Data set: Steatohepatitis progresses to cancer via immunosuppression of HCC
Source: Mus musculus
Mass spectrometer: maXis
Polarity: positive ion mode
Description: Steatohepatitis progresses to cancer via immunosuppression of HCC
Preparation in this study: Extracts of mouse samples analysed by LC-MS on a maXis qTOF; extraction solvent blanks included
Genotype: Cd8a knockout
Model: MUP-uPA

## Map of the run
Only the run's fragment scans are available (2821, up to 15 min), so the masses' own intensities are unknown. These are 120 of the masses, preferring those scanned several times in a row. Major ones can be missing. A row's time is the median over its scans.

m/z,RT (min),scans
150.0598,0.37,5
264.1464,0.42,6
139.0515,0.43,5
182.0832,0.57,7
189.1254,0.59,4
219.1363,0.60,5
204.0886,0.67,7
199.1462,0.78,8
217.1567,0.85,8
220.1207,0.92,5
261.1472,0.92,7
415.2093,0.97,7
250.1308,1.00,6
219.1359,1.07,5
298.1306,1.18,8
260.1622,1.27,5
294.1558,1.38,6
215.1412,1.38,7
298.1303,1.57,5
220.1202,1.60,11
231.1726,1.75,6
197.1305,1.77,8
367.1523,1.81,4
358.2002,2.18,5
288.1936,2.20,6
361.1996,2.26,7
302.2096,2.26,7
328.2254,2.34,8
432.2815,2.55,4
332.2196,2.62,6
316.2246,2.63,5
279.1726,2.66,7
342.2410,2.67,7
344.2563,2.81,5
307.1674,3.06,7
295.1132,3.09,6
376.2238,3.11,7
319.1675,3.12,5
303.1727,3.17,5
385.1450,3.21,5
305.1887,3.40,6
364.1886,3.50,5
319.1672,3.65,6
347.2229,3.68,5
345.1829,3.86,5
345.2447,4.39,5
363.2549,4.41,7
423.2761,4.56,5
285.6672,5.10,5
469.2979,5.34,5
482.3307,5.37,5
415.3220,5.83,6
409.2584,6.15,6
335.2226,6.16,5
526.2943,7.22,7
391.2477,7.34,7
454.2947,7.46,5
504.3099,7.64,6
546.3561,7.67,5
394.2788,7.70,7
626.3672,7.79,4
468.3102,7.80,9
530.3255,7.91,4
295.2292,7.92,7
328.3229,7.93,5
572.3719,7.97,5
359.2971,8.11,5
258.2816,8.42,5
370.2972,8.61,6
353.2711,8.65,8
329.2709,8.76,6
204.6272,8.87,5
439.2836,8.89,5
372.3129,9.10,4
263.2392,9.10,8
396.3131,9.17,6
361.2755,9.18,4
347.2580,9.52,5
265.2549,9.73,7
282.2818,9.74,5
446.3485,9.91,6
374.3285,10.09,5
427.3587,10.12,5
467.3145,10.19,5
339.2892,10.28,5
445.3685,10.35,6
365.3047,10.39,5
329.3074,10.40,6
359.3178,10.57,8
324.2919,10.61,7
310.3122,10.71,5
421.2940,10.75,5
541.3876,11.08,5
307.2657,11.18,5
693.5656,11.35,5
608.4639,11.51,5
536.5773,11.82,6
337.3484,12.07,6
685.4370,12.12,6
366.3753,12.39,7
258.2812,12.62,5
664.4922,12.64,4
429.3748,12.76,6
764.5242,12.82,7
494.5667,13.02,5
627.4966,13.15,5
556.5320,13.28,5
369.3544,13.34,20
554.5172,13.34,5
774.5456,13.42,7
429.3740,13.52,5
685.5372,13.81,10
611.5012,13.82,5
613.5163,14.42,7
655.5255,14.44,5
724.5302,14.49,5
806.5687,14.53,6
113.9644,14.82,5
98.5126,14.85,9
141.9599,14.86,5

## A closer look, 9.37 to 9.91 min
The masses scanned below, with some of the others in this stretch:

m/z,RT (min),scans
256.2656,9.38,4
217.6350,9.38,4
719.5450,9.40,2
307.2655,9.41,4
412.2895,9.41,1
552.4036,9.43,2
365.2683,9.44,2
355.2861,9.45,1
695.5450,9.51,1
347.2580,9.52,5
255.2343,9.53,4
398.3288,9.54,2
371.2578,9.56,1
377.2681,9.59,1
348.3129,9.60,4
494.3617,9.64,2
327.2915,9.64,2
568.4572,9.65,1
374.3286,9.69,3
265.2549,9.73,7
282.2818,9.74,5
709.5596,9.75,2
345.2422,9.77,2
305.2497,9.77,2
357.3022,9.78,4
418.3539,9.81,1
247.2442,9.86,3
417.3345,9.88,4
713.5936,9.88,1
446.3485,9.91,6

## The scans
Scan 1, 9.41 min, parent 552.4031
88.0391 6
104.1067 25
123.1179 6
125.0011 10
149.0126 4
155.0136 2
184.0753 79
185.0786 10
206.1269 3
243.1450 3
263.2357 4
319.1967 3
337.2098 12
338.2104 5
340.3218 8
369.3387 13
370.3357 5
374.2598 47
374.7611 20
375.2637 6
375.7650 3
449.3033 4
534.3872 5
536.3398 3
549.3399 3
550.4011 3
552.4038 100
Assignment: lysophosphatidylcholine; LPC 20:0; C28H58NO7P; [M+H]+. The spectrum gives chain length, not branching or attachment site.
Peak formulas, by exact mass:
449.3033 C23H46O6P+ (C5H13NO lost)
370.3357 C22H44NO3+ (C6H15O4P lost)
369.3387 C23H45O3+ (C5H14NO4P lost)
340.3218 C21H42NO2+
263.2357 C18H31O+
125.0011 C2H6O4P+
123.1179 C9H15+
104.1067 C5H14NO+
88.0391 C3H6NO2+

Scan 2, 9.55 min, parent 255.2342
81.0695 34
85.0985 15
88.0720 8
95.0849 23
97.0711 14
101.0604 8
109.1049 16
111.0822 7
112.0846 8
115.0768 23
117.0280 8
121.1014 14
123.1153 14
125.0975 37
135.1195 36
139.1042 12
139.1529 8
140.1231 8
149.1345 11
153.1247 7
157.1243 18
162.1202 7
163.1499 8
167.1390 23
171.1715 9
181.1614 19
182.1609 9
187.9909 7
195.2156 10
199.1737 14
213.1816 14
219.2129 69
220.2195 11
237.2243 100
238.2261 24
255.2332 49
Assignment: Composition C16H31O2+; not identified further.
Peak formulas, by exact mass:
255.2332 precursor
237.2243 C16H29O+ (H2O lost)
219.2129 C16H27+ (2 H2O lost)
181.1614 C12H21O+ (C4H10O lost)
157.1243 C9H17O2+ (C7H14 lost)
135.1195 C10H15+
125.0975 C8H13O+ (C8H18O lost)
121.1014 C9H13+
115.0768 C6H11O2+ (C10H20 lost)
111.0822 C7H11O+ (C9H20O lost)
101.0604 C5H9O2+ (C11H22 lost)
95.0849 C7H11+ (C9H20O2 lost)
81.0695 C6H9+ (C10H22O2 lost)

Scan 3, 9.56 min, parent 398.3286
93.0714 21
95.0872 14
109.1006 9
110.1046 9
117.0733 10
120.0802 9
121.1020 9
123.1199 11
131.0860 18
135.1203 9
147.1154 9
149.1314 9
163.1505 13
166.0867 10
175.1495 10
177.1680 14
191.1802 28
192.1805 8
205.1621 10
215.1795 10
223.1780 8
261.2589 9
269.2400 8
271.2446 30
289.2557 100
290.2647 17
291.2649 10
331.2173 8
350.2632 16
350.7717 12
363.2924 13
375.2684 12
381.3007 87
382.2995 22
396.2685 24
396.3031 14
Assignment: Ion formula probably C23H44NO4+.
Peak formulas, by exact mass:
382.2995 C22H40NO4+ (CH4 lost)
381.3007 C23H41O4+ (NH3 lost)
363.2924 C23H39O3+ (H2O + NH3 lost)
289.2557 C20H33O+
271.2446 C20H31+
261.2589 C19H33+ (C4H11NO4 lost)
215.1795 C16H23+
205.1621 C14H21O+
191.1802 C14H23+
175.1495 C13H19+
166.0867 C9H12NO2+
163.1505 C12H19+
131.0860 C10H11+
121.1020 C9H13+
109.1006 C8H13+
95.0872 C7H11+
93.0714 C7H9+

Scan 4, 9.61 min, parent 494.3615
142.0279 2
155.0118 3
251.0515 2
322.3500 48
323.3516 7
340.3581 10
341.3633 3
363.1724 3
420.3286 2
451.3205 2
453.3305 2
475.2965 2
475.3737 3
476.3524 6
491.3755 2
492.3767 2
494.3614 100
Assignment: Tentative: LPE O-20:1 (C25H52NO6P, [M+H]+). Double-bond position and branching are not determined. Belongs to ether lysophosphatidylethanolamine.
Peak formulas, by exact mass:
494.3614 precursor
476.3524 C25H51NO5P+ (H2O lost)
420.3286 C22H47NO4P+ (C3H6O2 lost)
340.3581 C22H46NO+ (C3H7O5P lost)
322.3500 C22H44N+ (C3H9O6P lost)
155.0118 C3H8O5P+

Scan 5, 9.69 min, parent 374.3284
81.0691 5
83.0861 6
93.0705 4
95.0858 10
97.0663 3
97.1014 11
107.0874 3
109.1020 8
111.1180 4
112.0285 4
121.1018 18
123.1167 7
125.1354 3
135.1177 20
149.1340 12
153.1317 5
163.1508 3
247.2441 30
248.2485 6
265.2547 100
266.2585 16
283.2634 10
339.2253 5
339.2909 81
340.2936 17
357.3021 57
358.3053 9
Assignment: [M+NH4]+ of MG 18:1, C21H40O4.
Peak formulas, by exact mass:
357.3021 C21H41O4+ (NH3 lost)
339.2909 C21H39O3+ (H2O + NH3 lost)
283.2634 C18H35O2+ (C3H9NO2 lost)
265.2547 C18H33O+
247.2441 C18H31+
149.1340 C11H17+
135.1177 C10H15+
123.1167 C9H15+
121.1018 C9H13+
109.1020 C8H13+
97.1014 C7H13+
95.0858 C7H11+
93.0705 C7H9+
83.0861 C6H11+
81.0691 C6H9+

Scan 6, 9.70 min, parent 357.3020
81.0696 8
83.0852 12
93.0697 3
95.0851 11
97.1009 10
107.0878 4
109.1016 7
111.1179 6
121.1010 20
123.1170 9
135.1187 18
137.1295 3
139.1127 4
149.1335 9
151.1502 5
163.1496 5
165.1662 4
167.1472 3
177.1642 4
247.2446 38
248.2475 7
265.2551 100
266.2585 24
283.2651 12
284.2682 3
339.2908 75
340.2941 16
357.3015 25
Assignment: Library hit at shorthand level: MG 18:1 | C21H40O4 | [M+H]+. Belongs to monoacylglycerol.
Peak formulas, by exact mass:
357.3015 precursor
339.2908 C21H39O3+ (H2O lost)
283.2651 C18H35O2+ (C3H6O2 lost)
265.2551 C18H33O+ (C3H8O3 lost)
247.2446 C18H31+
177.1642 C13H21+
165.1662 C12H21+ (C9H20O4 lost)
163.1496 C12H19+
151.1502 C11H19+
149.1335 C11H17+
139.1127 C9H15O+
135.1187 C10H15+
123.1170 C9H15+
121.1010 C9H13+
111.1179 C8H15+
109.1016 C8H13+
107.0878 C8H11+
97.1009 C7H13+
95.0851 C7H11+
93.0697 C7H9+
83.0852 C6H11+
81.0696 C6H9+

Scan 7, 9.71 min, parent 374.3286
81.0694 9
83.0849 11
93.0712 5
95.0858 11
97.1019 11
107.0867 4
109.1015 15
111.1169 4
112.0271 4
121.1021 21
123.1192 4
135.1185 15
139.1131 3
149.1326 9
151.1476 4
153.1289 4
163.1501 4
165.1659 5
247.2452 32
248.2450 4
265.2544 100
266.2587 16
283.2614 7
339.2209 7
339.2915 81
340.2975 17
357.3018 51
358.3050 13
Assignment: [M+NH4]+ of MG 18:1, C21H40O4.
Peak formulas, by exact mass:
357.3018 C21H41O4+ (NH3 lost)
339.2915 C21H39O3+ (H2O + NH3 lost)
265.2544 C18H33O+
247.2452 C18H31+
165.1659 C12H21+
163.1501 C12H19+
149.1326 C11H17+
135.1185 C10H15+
123.1192 C9H15+
121.1021 C9H13+
111.1169 C8H15+
109.1015 C8H13+
97.1019 C7H13+
95.0858 C7H11+
93.0712 C7H9+
83.0849 C6H11+
81.0694 C6H9+

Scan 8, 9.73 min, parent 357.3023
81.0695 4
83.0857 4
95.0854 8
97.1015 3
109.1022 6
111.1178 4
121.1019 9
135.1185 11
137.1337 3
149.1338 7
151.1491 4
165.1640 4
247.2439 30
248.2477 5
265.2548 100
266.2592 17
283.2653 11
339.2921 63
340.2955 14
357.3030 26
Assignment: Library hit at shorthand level: MG 18:1 | C21H40O4 | [M+H]+. (monoacylglycerol).
Peak formulas, by exact mass:
357.3030 precursor
339.2921 C21H39O3+ (H2O lost)
283.2653 C18H35O2+ (C3H6O2 lost)
265.2548 C18H33O+ (C3H8O3 lost)
247.2439 C18H31+
165.1640 C12H21+ (C9H20O4 lost)
151.1491 C11H19+
149.1338 C11H17+
137.1337 C10H17+
135.1185 C10H15+
121.1019 C9H13+
111.1178 C8H15+
109.1022 C8H13+
97.1015 C7H13+
95.0854 C7H11+
83.0857 C6H11+
81.0695 C6H9+

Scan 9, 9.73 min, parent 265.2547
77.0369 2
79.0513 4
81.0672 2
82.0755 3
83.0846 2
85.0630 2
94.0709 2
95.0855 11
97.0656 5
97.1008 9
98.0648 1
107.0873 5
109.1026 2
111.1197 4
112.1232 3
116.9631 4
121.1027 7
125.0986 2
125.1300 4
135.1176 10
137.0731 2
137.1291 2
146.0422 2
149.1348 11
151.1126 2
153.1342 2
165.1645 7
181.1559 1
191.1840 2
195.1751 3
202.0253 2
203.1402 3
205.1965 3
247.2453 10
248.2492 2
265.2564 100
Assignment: Composition C18H33O+; not identified further. Likely class: Fatty Acyls. Possibly formed in the source.
Peak formulas, by exact mass:
265.2564 precursor
247.2453 C18H31+ (H2O lost)
205.1965 C15H25+ (C3H8O lost)
195.1751 C13H23O+ (C5H10 lost)
165.1645 C12H21+ (C6H12O lost)
151.1126 C10H15O+ (C8H18 lost)
149.1348 C11H17+ (C7H16O lost)
135.1176 C10H15+ (C8H18O lost)
125.0986 C8H13O+ (C10H20 lost)
121.1027 C9H13+ (C9H20O lost)
109.1026 C8H13+ (C10H20O lost)
107.0873 C8H11+ (C10H22O lost)
97.1008 C7H13+ (C11H20O lost)
97.0656 C6H9O+ (C12H24 lost)
95.0855 C7H11+ (C11H22O lost)
83.0846 C6H11+ (C12H22O lost)

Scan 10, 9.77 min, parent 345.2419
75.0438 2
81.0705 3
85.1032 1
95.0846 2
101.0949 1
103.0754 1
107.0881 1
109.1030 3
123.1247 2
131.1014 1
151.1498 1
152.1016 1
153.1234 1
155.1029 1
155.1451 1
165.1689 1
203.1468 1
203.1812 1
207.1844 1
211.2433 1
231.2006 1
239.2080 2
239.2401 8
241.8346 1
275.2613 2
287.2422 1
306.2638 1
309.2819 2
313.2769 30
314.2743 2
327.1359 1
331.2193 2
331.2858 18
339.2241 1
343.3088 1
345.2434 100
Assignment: Ion formula probably C20H34NaO3+. Another ion of the same compound would help confirm this.

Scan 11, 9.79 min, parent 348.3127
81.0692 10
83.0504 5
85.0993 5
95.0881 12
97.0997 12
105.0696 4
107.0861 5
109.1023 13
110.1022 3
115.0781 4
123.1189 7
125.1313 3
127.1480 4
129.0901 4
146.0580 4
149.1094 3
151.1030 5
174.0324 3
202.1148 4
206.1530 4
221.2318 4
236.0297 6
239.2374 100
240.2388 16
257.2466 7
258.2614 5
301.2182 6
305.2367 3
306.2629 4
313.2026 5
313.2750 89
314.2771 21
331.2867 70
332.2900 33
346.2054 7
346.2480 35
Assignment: A weak lead: MG 16:0, C19H38O4, [M+NH4]+.
Peak formulas, by exact mass:
331.2867 C19H39O4+ (NH3 lost)
313.2750 C19H37O3+ (H2O + NH3 lost)
257.2466 C16H33O2+ (C3H9NO2 lost)
239.2374 C16H31O+
127.1480 C9H19+
123.1189 C9H15+
109.1023 C8H13+
107.0861 C8H11+
95.0881 C7H11+
83.0504 C5H7O+
81.0692 C6H9+

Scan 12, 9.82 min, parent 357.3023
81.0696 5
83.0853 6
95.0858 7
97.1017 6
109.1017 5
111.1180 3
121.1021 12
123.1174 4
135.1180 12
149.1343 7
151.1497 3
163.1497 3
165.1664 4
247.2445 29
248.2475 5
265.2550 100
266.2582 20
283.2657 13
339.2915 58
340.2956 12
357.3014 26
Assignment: Lipid MG 18:1 (C21H40O4, [M+H]+), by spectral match. The chain is known only by its carbons and double bonds. Class: monoacylglycerol.
Peak formulas, by exact mass:
357.3014 precursor
339.2915 C21H39O3+ (H2O lost)
283.2657 C18H35O2+ (C3H6O2 lost)
265.2550 C18H33O+ (C3H8O3 lost)
247.2445 C18H31+
165.1664 C12H21+ (C9H20O4 lost)
163.1497 C12H19+
151.1497 C11H19+
149.1343 C11H17+
135.1180 C10H15+
123.1174 C9H15+
121.1021 C9H13+
111.1180 C8H15+
109.1017 C8H13+
97.1017 C7H13+
95.0858 C7H11+
83.0853 C6H11+
81.0696 C6H9+

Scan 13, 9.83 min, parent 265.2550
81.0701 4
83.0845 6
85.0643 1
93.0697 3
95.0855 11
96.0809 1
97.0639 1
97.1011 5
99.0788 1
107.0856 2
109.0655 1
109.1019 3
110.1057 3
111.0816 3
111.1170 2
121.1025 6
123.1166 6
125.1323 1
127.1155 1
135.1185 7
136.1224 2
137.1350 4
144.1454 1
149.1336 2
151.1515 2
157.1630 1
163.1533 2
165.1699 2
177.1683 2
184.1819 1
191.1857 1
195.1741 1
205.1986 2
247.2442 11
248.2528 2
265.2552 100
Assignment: Composition C18H33O+; not identified further.
Peak formulas, by exact mass:
265.2552 precursor
247.2442 C18H31+ (H2O lost)
205.1986 C15H25+ (C3H8O lost)
195.1741 C13H23O+ (C5H10 lost)
149.1336 C11H17+ (C7H16O lost)
137.1350 C10H17+ (C8H16O lost)
135.1185 C10H15+ (C8H18O lost)
125.1323 C9H17+ (C9H16O lost)
123.1166 C9H15+ (C9H18O lost)
121.1025 C9H13+ (C9H20O lost)
111.1170 C8H15+ (C10H18O lost)
111.0816 C7H11O+ (C11H22 lost)
109.1019 C8H13+ (C10H20O lost)
109.0655 C7H9O+ (C11H24 lost)
107.0856 C8H11+ (C10H22O lost)
97.1011 C7H13+ (C11H20O lost)
97.0639 C6H9O+ (C12H24 lost)
95.0855 C7H11+ (C11H22O lost)
93.0697 C7H9+ (C11H24O lost)
85.0643 C5H9O+ (C13H24 lost)
83.0845 C6H11+ (C12H22O lost)
81.0701 C6H9+ (C12H24O lost)

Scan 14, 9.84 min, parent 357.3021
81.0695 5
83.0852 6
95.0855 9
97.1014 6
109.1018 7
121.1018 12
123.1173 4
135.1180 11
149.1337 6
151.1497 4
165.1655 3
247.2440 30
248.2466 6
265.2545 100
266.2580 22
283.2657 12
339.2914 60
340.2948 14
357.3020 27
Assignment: Lipid MG 18:1 (C21H40O4, [M+H]+), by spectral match. Belongs to monoacylglycerol.
Peak formulas, by exact mass:
357.3020 precursor
339.2914 C21H39O3+ (H2O lost)
283.2657 C18H35O2+ (C3H6O2 lost)
265.2545 C18H33O+ (C3H8O3 lost)
247.2440 C18H31+
165.1655 C12H21+ (C9H20O4 lost)
151.1497 C11H19+
149.1337 C11H17+
135.1180 C10H15+
123.1173 C9H15+
121.1018 C9H13+
109.1018 C8H13+
97.1014 C7H13+
95.0855 C7H11+
83.0852 C6H11+
81.0695 C6H9+

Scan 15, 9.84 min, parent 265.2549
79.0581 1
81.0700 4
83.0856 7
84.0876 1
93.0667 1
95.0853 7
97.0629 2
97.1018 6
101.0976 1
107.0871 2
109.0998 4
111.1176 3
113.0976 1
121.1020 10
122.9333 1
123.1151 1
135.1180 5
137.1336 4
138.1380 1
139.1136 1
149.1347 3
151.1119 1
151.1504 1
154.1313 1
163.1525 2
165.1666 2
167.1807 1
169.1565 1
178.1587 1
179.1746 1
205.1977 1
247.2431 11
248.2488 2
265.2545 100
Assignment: Composition C18H33O+; not identified further. Likely class: Fatty Acyls.
Peak formulas, by exact mass:
265.2545 precursor
247.2431 C18H31+ (H2O lost)
205.1977 C15H25+ (C3H8O lost)
167.1807 C12H23+ (C6H10O lost)
165.1666 C12H21+ (C6H12O lost)
151.1504 C11H19+ (C7H14O lost)
151.1119 C10H15O+ (C8H18 lost)
149.1347 C11H17+ (C7H16O lost)
139.1136 C9H15O+ (C9H18 lost)
137.1336 C10H17+ (C8H16O lost)
135.1180 C10H15+ (C8H18O lost)
121.1020 C9H13+ (C9H20O lost)
113.0976 C7H13O+ (C11H20 lost)
111.1176 C8H15+ (C10H18O lost)
107.0871 C8H11+ (C10H22O lost)
101.0976 C6H13O+ (C12H20 lost)
97.1018 C7H13+ (C11H20O lost)
95.0853 C7H11+ (C11H22O lost)
83.0856 C6H11+ (C12H22O lost)
81.0700 C6H9+ (C12H24O lost)

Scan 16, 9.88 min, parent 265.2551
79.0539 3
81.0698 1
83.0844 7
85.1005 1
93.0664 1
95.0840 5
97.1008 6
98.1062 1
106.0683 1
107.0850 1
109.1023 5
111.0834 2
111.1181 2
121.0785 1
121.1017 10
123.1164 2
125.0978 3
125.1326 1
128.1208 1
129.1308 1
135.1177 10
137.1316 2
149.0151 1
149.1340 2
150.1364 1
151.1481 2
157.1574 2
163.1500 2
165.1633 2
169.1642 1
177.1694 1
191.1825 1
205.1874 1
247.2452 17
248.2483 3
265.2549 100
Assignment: Composition C18H33O+; not identified further. Likely class: Fatty Acyls. Possibly formed in the source.
Peak formulas, by exact mass:
265.2549 precursor
247.2452 C18H31+ (H2O lost)
191.1825 C14H23+ (C4H10O lost)
165.1633 C12H21+ (C6H12O lost)
163.1500 C12H19+ (C6H14O lost)
151.1481 C11H19+ (C7H14O lost)
149.1340 C11H17+ (C7H16O lost)
137.1316 C10H17+ (C8H16O lost)
135.1177 C10H15+ (C8H18O lost)
125.1326 C9H17+ (C9H16O lost)
125.0978 C8H13O+ (C10H20 lost)
123.1164 C9H15+ (C9H18O lost)
121.1017 C9H13+ (C9H20O lost)
111.1181 C8H15+ (C10H18O lost)
109.1023 C8H13+ (C10H20O lost)
107.0850 C8H11+ (C10H22O lost)
97.1008 C7H13+ (C11H20O lost)
85.1005 C6H13+ (C12H20O lost)
83.0844 C6H11+ (C12H22O lost)
81.0698 C6H9+ (C12H24O lost)
79.0539 C6H7+ (C12H26O lost)

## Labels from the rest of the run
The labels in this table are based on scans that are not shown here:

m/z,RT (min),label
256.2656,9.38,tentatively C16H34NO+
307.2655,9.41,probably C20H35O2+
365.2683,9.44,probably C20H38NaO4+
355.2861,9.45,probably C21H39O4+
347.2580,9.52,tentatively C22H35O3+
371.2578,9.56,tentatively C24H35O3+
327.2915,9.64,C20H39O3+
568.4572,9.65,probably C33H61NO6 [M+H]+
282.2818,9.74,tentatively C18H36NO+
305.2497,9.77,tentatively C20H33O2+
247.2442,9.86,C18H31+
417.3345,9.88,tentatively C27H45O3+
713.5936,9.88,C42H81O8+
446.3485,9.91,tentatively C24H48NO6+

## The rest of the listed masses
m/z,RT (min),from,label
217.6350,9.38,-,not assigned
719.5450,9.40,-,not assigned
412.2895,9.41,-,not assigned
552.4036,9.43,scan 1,"LPC 20:0, C28H58NO7P [M+H]+"
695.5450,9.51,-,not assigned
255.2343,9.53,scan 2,C16H31O2+
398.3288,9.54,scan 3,tentatively C23H44NO4+
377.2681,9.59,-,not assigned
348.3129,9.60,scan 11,"tentatively MG 16:0, C19H38O4 [M+NH4]+"
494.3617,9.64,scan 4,"tentatively LPE O-20:1 or an isomer, C25H52NO6P [M+H]+"
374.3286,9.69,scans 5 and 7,"MG 18:1, C21H40O4 [M+NH4]+"
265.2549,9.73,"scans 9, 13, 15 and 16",C18H33O+
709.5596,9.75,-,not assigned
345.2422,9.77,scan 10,tentatively C20H34NaO3+
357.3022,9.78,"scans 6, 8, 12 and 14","putatively MG 18:1, C21H40O4 [M+H]+"
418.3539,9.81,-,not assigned